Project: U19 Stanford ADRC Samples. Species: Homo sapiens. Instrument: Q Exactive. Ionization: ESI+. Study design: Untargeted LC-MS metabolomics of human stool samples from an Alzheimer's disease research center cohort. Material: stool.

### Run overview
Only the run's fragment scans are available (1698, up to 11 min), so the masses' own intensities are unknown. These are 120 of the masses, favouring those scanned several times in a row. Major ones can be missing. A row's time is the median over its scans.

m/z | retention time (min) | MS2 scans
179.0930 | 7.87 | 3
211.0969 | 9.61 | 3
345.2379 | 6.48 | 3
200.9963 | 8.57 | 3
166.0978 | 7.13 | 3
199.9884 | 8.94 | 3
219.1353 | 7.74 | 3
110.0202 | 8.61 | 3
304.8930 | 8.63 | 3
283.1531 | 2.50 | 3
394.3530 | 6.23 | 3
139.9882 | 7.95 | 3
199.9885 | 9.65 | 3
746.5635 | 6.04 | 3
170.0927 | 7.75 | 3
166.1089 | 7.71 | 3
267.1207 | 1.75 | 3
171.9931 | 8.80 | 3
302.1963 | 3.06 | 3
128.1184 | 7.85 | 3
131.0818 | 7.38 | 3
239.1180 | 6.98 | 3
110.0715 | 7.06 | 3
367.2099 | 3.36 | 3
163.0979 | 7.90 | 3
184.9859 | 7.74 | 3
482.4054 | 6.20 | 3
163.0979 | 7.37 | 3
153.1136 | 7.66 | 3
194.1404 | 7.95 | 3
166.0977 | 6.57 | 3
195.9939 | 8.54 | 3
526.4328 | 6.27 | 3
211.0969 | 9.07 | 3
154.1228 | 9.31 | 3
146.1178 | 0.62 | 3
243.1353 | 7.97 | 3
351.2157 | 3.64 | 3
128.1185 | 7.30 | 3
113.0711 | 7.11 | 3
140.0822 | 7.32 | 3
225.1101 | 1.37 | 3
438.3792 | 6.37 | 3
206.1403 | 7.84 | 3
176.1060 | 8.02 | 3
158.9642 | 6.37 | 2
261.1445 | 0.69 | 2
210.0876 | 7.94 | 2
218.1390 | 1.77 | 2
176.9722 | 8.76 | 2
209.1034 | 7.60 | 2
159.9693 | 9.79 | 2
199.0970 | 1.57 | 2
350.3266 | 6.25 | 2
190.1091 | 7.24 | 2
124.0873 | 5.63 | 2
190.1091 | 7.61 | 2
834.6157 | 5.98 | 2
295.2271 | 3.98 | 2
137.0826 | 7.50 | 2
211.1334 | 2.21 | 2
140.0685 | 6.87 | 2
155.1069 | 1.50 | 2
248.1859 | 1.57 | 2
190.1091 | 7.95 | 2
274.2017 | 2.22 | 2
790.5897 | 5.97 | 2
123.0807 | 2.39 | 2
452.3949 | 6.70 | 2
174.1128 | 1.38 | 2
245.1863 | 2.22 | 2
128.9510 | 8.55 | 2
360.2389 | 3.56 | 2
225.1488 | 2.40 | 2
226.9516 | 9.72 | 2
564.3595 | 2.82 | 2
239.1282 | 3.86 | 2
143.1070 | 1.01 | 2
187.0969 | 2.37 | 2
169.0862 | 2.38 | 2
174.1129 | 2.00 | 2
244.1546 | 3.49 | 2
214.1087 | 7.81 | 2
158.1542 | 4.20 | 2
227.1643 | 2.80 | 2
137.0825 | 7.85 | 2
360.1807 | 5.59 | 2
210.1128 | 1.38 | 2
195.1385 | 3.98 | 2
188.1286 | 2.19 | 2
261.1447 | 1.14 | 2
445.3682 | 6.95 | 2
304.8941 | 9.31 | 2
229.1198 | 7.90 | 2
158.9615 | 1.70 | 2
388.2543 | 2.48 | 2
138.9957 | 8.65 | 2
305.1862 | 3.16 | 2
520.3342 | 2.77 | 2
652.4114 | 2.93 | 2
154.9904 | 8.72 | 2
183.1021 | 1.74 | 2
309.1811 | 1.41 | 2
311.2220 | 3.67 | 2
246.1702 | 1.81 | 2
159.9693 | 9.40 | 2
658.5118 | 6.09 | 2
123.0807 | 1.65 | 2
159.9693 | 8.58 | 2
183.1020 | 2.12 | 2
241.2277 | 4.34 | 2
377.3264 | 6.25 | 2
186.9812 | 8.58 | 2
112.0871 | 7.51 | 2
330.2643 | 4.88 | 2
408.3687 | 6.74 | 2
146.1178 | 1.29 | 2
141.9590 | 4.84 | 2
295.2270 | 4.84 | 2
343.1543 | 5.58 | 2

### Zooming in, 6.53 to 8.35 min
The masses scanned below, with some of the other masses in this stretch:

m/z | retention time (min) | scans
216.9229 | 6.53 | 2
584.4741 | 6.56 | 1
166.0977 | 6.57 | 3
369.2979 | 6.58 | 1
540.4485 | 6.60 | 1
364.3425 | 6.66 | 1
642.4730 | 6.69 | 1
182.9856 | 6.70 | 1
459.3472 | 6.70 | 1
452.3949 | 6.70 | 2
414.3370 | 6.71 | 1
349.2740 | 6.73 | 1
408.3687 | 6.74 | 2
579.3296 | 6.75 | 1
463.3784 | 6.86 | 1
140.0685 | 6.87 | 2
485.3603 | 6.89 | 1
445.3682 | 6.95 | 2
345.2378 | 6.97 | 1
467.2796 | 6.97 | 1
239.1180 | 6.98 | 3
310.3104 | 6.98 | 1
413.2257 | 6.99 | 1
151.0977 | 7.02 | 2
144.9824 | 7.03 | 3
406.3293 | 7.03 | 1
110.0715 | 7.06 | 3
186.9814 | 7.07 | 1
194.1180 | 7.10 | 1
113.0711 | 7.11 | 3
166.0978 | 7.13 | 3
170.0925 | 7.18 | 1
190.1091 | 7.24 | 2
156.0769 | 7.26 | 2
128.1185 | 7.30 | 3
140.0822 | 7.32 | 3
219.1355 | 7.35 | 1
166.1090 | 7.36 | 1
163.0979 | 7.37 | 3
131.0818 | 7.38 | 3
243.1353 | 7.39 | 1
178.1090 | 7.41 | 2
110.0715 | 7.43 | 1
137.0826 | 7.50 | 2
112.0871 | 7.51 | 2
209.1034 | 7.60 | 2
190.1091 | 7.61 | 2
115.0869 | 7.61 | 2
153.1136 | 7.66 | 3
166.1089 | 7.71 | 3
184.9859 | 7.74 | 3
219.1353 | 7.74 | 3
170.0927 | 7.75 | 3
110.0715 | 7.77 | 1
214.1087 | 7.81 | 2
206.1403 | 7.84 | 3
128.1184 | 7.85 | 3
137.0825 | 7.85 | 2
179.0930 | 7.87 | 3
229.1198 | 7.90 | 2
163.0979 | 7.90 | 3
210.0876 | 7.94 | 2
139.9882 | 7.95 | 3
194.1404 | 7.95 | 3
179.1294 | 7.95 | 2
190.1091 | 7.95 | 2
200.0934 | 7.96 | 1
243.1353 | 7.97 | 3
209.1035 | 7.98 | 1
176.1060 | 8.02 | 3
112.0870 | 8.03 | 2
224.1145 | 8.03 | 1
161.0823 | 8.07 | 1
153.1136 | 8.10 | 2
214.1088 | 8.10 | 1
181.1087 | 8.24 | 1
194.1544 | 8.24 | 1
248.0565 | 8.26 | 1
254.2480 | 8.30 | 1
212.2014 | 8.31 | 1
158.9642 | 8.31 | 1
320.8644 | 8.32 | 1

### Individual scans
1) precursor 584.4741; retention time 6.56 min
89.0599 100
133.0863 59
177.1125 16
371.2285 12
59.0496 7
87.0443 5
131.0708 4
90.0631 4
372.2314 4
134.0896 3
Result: [M+NH4]+ of C30H62O9; a weak lead is CCCCCCCCCCCCCCOCCOCCOCCOCCOCCOCCOCCOCCO or something close to it. Class: Organooxygen compounds.
Peaks: m/z 59.0496 C3H7O+; m/z 87.0443 C4H7O2+; m/z 89.0599 C4H9O2+; m/z 131.0708 C6H11O3+; m/z 133.0863 C6H13O3+; m/z 177.1125 C8H17O4+; m/z 371.2285 C16H35O9+

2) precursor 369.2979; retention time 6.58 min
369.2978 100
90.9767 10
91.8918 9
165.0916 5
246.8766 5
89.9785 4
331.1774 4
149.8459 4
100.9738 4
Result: Ion formula C20H42NaO4+; adduct and structure open. Another ion of the same compound would help confirm this.

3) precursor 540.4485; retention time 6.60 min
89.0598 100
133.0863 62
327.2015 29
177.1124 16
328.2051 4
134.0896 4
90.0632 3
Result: [M+NH4]+ of C28H58O8; a weak lead is CCCCCCCCCCCCCCOCCOCCOCCOCCOCCOCCOCCO or something close to it. Class: Organooxygen compounds.
Peaks: m/z 327.2015 C14H31O8+

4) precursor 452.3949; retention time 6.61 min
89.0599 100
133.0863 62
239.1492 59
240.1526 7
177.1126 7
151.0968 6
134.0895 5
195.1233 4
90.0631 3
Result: Likely CCCCCCCCCCCCCCOCCOCCOCCOCCOCCO or a close isomer (C24H50O6, [M+NH4]+).
Peaks: m/z 151.0968 C6H15O4+; m/z 239.1492 C10H23O6+

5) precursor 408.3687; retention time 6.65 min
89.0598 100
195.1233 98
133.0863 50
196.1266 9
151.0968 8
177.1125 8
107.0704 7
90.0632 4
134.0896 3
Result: [M+NH4]+ of C22H46O5; a weak lead is 2-[2-[2-(2-tetradecoxyethoxy)ethoxy]ethoxy]ethanol, CCCCCCCCCCCCCCOCCOCCOCCOCCO or something close to it. Class: Organooxygen compounds.
Peaks: m/z 107.0704 C4H11O3+; m/z 151.0968 C6H15O4+; m/z 195.1233 C8H19O5+

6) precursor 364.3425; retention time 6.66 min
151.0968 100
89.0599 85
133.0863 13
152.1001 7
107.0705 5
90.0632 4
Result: [M+NH4]+ of C20H42O4; a weak lead is 2-[2-(2-tetradecoxyethoxy)ethoxy]ethanol, CCCCCCCCCCCCCCOCCOCCOCCO or something close to it.
Peaks: m/z 107.0705 C4H11O3+; m/z 151.0968 C6H15O4+

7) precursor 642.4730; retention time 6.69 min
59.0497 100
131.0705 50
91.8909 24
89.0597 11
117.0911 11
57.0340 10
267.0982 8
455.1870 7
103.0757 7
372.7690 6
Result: Ion formula probably C39H64NO6+.
Peaks: m/z 57.0340 C3H5O+; m/z 59.0497 C3H7O+; m/z 103.0757 C5H11O2+; m/z 117.0911 C6H13O2+; m/z 131.0705 C6H11O3+

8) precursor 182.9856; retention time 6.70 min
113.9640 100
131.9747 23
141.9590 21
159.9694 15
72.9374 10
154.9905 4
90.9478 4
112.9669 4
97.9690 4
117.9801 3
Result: Likely inorganic or metal-containing ion.

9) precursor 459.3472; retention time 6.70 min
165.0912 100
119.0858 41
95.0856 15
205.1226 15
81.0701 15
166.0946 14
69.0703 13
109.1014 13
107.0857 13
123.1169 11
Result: Likely formula C29H46O4 ([M+H]+, ion C29H47O4+).
Peaks: m/z 69.0703 C5H9+; m/z 81.0701 C6H9+; m/z 95.0856 C7H11+; m/z 107.0857 C8H11+; m/z 109.1014 C8H13+; m/z 119.0858 C9H11+; m/z 123.1169 C9H15+; m/z 165.0912 C10H13O2+; m/z 205.1226 C13H17O2+
Candidates for C29H46O4 [M+H]+, with the chance of each: CC(=CCCC(C)CCCC(C)CCCC1(C)CCc2c(C)c(O)c(C)c(C)c2O1)C(=O)O (in silico) (0.13); Cc1c(C)c2c(c(C=O)c1O)CCC(C)(C(=O)CCC(C)CCCC(C)CCCC(C)C)O2 (0.04); not listed (0.83)

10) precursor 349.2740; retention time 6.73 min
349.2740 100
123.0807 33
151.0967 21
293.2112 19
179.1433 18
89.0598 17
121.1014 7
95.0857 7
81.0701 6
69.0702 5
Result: Likely formula C22H36O3 ([M+H]+, ion C22H37O3+).
Peaks: m/z 69.0702 C5H9+; m/z 81.0701 C6H9+; m/z 95.0857 C7H11+; m/z 121.1014 C9H13+; m/z 123.0807 C8H11O+; m/z 179.1433 C12H19O+; m/z 293.2112 C18H29O3+ (C4H8 lost); m/z 349.2740 precursor
Candidates for C22H36O3 [M+H]+, with the chance of each: 12,15-Epoxy-13,14-dimethyleicosa-10,12,14-trienoic acid, CCCCCc1oc(C=CCCCCCCCCC(=O)O)c(C)c1C (0.29); not listed (0.71)

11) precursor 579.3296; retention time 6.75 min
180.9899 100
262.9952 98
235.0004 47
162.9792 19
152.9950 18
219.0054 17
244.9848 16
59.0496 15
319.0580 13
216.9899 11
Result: Ion formula probably C28H52O10P+.
Peaks: m/z 59.0496 C3H7O+; m/z 152.9950 C3H6O5P+; m/z 162.9792 C4H4O5P+; m/z 180.9899 C4H6O6P+; m/z 216.9899 C7H6O6P+; m/z 219.0054 C7H8O6P+; m/z 235.0004 C7H8O7P+; m/z 244.9848 C8H6O7P+; m/z 262.9952 C8H8O8P+

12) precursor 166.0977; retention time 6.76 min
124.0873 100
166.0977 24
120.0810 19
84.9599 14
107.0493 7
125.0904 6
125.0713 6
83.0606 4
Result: Likely formula C8H11N3O ([M+H]+, ion C8H12N3O+).
Peaks: m/z 83.0606 C4H7N2+ (C4H5NO lost); m/z 107.0493 C7H7O+ (CH5N3 lost); m/z 124.0873 C6H10N3+ (C2H2O lost); m/z 125.0713 C6H9N2O+ (C2H3N lost); m/z 166.0977 precursor

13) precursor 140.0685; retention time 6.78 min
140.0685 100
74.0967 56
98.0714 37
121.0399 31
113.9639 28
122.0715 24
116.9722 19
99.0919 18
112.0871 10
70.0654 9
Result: Small ions: 98.0714 C4H8N3+, 70.0654 C4H8N+. Often a marker: 70.0654 (proline immonium); isomers are possible.

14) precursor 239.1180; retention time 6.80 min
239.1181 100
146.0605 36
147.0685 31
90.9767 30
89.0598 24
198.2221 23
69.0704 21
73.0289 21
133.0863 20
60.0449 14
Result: Ion formula probably C15H15N2O+. The call may need more than this one scan.

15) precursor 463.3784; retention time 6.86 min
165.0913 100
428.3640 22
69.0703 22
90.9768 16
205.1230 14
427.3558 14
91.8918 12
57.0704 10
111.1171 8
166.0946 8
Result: [M+H]+ of C29H50O4; a weak lead is Cc1c(C)c2c(c(C)c1O)CCC(C)(CCCC(C)CCCC(C)(O)CCCC(C)(C)O)O2 or something close to it.
Peaks: m/z 57.0704 C4H9+; m/z 69.0703 C5H9+; m/z 111.1171 C8H15+; m/z 165.0913 C10H13O2+; m/z 205.1230 C13H17O2+
Candidates for C29H50O4 [M+H]+, with the chance of each: Cc1c(C)c2c(c(C)c1O)CCC(C)(CCCC(C)CCCC(C)(O)CCCC(C)(C)O)O2 (0.39); Cc1c(C)c2c(c(C)c1O)CCC(C)(CCCC(C)CC(O)CC(C)CCCC(C)(C)O)O2 (0.06); not listed (0.55)

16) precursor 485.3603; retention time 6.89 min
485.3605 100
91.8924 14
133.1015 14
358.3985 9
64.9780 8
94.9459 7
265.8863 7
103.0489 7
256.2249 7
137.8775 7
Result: Elutes with scan 15, and together they fit one molecule, C29H50O4, as [M+H]+ there and [M+Na]+ here. That would make the ion C29H50NaO4+.

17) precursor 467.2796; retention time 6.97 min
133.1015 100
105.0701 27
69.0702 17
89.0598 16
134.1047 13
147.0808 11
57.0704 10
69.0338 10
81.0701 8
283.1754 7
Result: Ion formula probably C29H39O5+.
Peaks: m/z 57.0704 C4H9+; m/z 69.0338 C4H5O+; m/z 69.0702 C5H9+; m/z 81.0701 C6H9+; m/z 105.0701 C8H9+; m/z 133.1015 C10H13+; m/z 147.0808 C10H11O+
Candidates for C29H40O6 [M+H-H2O]+, with the chance of each: CCCc1ccc(C2OC(C(O)CO)C3OC(c4ccc(CCC)cc4)OC(CCC)C3O2)cc1 (0.23); not listed (0.77)

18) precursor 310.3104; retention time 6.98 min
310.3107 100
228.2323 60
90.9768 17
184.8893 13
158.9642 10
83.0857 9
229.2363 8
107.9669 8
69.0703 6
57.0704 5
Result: [M+H]+ of C20H39NO; a weak lead is N-cyclohexyltetradecanamide, CCCCCCCCCCCCCC(=O)NC1CCCCC1 or something close to it.
Peaks: m/z 57.0704 C4H9+; m/z 69.0703 C5H9+; m/z 83.0857 C6H11+; m/z 228.2323 C14H30NO+ (C6H10 lost); m/z 310.3107 precursor

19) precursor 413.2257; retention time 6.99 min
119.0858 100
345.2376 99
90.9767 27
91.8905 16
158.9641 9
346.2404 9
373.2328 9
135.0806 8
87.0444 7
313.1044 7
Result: Candidate ion formulas, none certain: C24H33N2O2S+ 0.28. Small ions: 135.0806 C9H11O+, 119.0858 C9H11+, 87.0444 C4H7O2+.

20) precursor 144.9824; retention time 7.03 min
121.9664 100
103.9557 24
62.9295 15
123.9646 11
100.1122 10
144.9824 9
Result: Likely inorganic or metal-containing ion.

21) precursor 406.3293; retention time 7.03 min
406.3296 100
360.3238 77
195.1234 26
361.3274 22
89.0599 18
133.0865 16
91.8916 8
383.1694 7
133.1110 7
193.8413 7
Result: Likely formula C23H45NO3 ([M+Na]+, ion C23H45NNaO3+). Another ion of the same compound would help confirm this.
Peaks: m/z 360.3238 C22H43NNaO+ (CH2O2 lost); m/z 406.3296 precursor

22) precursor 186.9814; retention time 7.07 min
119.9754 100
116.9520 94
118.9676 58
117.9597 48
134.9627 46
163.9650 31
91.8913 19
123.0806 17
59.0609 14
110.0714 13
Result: Likely inorganic or metal-containing ion.

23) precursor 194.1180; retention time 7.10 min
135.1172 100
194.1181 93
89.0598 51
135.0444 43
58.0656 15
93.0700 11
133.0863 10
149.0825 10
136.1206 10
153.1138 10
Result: Ion formula probably C11H16NO2+. A better scan would help confirm this.
Peaks: m/z 58.0656 C3H8N+; m/z 93.0700 C7H9+; m/z 135.0444 C8H7O2+ (C3H9N lost); m/z 135.1172 C10H15+ (CHNO2 lost); m/z 194.1181 precursor
Candidates, with the chance of each: (3-carboxyphenyl)methyl-trimethylazanium, C[N+](C)(C)Cc1cccc(C(=O)O)c1 as [M]+ (0.24); (4-carboxyphenyl)methyl-trimethylazanium, C[N+](C)(C)Cc1ccc(C(=O)O)cc1 as [M]+ (0.13); 1,3-Benzodioxolylbutanamine, CCC(N)Cc1ccc2c(c1)OCO2 as [M+H]+ (0.05); not listed (0.58)

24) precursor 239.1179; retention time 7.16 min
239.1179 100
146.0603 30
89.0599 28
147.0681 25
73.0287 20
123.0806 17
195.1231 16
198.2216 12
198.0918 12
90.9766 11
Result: Ion formula probably C15H15N2O+. A better scan would help confirm this.

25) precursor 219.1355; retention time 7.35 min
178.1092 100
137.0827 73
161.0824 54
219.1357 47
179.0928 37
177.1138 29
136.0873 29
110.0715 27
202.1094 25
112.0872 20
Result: Ion formula C10H15N6+; adduct and structure open.
Peaks: m/z 110.0715 C5H8N3+; m/z 112.0872 C5H10N3+; m/z 136.0873 C7H10N3+ (C3H5N3 lost); m/z 137.0827 C6H9N4+ (C4H6N2 lost); m/z 161.0824 C8H9N4+ (C2H6N2 lost); m/z 178.1092 C8H12N5+ (C2H3N lost); m/z 202.1094 C10H12N5+ (NH3 lost); m/z 219.1357 precursor

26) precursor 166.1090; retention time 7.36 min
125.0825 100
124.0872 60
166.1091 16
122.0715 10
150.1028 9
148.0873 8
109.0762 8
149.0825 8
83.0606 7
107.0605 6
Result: Ion formula C7H12N5+; adduct and structure open.
Peaks: m/z 83.0606 C4H7N2+ (C3H5N3 lost); m/z 107.0605 C6H7N2+ (CH5N3 lost); m/z 109.0762 C6H9N2+ (CH3N3 lost); m/z 122.0715 C6H8N3+ (CH4N2 lost); m/z 124.0872 C6H10N3+ (CH2N2 lost); m/z 125.0825 C5H9N4+ (C2H3N lost); m/z 149.0825 C7H9N4+ (NH3 lost); m/z 166.1091 precursor

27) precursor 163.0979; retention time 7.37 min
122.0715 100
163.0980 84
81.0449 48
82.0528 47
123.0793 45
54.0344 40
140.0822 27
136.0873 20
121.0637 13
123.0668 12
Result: Ion formula C8H11N4+; adduct and structure open.
Peaks: m/z 54.0344 C3H4N+; m/z 81.0449 C4H5N2+ (C4H6N2 lost); m/z 121.0637 C6H7N3+•; m/z 122.0715 C6H8N3+ (C2H3N lost); m/z 123.0668 C5H7N4+ (C3H4 lost); m/z 123.0793 C6H9N3+•; m/z 136.0873 C7H10N3+ (HCN lost); m/z 163.0980 precursor

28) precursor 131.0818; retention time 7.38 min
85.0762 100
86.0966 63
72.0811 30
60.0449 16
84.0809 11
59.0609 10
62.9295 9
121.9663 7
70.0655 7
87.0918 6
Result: Likely formula C5H10N2O2 ([M+H]+, ion C5H11N2O2+).
Peaks: m/z 59.0609 C2H7N2+ (C3H4O2 lost); m/z 60.0449 C2H6NO+ (C3H5NO lost); m/z 70.0655 C4H8N+ (CH3NO2 lost); m/z 72.0811 C4H10N+ (CHNO2 lost); m/z 85.0762 C4H9N2+ (CH2O2 lost); m/z 87.0918 C4H11N2+ (CO2 lost)

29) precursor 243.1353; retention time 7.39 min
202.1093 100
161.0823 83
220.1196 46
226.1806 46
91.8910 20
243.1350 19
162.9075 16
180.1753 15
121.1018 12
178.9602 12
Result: Ion formula C12H15N6+; adduct and structure open. Another ion of the same compound would help confirm this.
Peaks: m/z 161.0823 C8H9N4+ (C4H6N2 lost); m/z 202.1093 C10H12N5+ (C2H3N lost); m/z 243.1350 precursor

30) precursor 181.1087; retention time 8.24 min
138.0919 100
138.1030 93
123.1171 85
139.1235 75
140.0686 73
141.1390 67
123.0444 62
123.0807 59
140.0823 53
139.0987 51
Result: Ion formula C8H13N4O+; adduct and structure open. Another ion of the same compound would help confirm this.
Peaks: m/z 138.1030 C7H12N3+ (HNCO lost); m/z 139.0987 C6H11N4+ (C2H2O lost); m/z 140.0686 C5H8N4O+•; m/z 140.0823 C6H10N3O+ (C2H3N lost)

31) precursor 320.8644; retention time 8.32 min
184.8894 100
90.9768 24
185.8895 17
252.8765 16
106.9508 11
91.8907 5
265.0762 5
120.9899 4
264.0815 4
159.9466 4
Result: Likely inorganic or metal-containing ion.

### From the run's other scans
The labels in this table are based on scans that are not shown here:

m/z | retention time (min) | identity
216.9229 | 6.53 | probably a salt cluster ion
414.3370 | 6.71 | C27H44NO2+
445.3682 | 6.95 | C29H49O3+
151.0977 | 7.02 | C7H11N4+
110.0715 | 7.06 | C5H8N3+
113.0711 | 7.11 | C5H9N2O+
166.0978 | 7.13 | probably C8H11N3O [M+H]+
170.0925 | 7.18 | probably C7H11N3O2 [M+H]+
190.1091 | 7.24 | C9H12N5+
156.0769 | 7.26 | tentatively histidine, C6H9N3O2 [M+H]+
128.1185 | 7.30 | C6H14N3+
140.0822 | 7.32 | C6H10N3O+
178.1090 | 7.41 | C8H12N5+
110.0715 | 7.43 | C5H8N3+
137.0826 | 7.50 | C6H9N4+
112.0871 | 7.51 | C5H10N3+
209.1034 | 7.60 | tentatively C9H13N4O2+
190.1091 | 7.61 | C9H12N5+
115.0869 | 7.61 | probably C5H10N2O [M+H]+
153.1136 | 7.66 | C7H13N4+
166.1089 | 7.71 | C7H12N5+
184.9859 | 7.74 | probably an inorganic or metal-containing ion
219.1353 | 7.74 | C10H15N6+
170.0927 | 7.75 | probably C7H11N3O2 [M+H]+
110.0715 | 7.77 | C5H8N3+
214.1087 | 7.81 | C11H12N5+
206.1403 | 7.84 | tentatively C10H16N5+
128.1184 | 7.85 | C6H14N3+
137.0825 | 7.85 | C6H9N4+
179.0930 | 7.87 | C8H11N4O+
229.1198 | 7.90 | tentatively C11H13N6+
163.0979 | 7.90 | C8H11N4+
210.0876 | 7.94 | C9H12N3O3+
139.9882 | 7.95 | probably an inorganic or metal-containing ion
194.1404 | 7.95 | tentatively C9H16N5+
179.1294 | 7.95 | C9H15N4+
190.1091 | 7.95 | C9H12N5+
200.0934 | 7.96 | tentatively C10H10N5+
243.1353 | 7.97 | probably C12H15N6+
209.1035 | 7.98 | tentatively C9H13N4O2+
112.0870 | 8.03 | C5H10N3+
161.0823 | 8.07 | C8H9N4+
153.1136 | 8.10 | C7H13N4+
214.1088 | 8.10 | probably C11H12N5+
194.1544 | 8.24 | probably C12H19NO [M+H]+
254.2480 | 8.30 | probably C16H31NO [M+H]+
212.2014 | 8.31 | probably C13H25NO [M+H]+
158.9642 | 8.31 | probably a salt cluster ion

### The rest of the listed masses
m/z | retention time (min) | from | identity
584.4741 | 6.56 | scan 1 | tentatively CCCCCCCCCCCCCCOCCOCCOCCOCCOCCOCCOCCOCCO or an isomer, C30H62O9 [M+NH4]+, usually a lab contaminant
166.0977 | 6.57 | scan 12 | probably C8H11N3O [M+H]+
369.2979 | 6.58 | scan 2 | probably C20H42NaO4+
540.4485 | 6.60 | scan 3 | tentatively CCCCCCCCCCCCCCOCCOCCOCCOCCOCCOCCOCCO or an isomer, C28H58O8 [M+NH4]+, usually a lab contaminant
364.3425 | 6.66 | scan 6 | tentatively 2-[2-(2-tetradecoxyethoxy)ethoxy]ethanol or an isomer, C20H42O4 [M+NH4]+, usually a lab contaminant
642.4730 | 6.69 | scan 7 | tentatively C39H64NO6+
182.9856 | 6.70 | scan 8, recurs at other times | probably an inorganic or metal-containing ion (perhaps background, or a peak's tail)
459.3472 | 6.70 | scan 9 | probably C29H46O4 [M+H]+
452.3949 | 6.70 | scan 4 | likely CCCCCCCCCCCCCCOCCOCCOCCOCCOCCO or an isomer, C24H50O6 [M+NH4]+, usually a lab contaminant
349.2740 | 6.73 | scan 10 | probably C22H36O3 [M+H]+
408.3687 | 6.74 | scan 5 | tentatively 2-[2-[2-(2-tetradecoxyethoxy)ethoxy]ethoxy]ethanol or an isomer, C22H46O5 [M+NH4]+, usually a lab contaminant
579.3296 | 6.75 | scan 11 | tentatively C28H52O10P+
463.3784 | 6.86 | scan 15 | tentatively Cc1c(C)c2c(c(C)c1O)CCC(C)(CCCC(C)CCCC(C)(O)CCCC(C)(C)O)O2 or an isomer, C29H50O4 [M+H]+
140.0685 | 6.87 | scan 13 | unlabelled
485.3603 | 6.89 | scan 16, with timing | probably [M+Na]+ of the molecule that gives 463.3784 (C29H50O4)
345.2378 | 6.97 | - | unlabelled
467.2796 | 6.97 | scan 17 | tentatively C29H39O5+
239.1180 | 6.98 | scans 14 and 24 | tentatively C15H15N2O+
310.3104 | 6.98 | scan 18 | tentatively N-cyclohexyltetradecanamide or an isomer, C20H39NO [M+H]+, usually a lab contaminant
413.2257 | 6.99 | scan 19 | unlabelled
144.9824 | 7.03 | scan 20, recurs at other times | probably an inorganic or metal-containing ion (perhaps background, or a peak's tail)
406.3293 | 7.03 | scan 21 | probably C23H45NO3 [M+Na]+
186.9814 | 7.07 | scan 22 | probably an inorganic or metal-containing ion
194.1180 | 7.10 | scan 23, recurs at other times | tentatively C11H16NO2+ (perhaps background, or a peak's tail)
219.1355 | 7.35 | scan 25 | C10H15N6+
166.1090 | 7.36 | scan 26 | C7H12N5+
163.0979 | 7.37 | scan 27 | C8H11N4+
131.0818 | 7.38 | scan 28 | probably C5H10N2O2 [M+H]+
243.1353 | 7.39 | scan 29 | probably C12H15N6+
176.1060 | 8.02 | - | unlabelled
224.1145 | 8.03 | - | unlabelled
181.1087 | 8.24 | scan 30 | probably C8H13N4O+
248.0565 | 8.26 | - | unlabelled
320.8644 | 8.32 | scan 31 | probably an inorganic or metal-containing ion

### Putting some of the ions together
- At 6.86 min, 2 masses probably come from one molecule, tentatively Cc1c(C)c2c(c(C)c1O)CCC(C)(CCCC(C)CCCC(C)(O)CCCC(C)(C)O)O2 or an isomer (C29H50O4): 463.3784 [M+H]+ and 485.3603 [M+Na]+.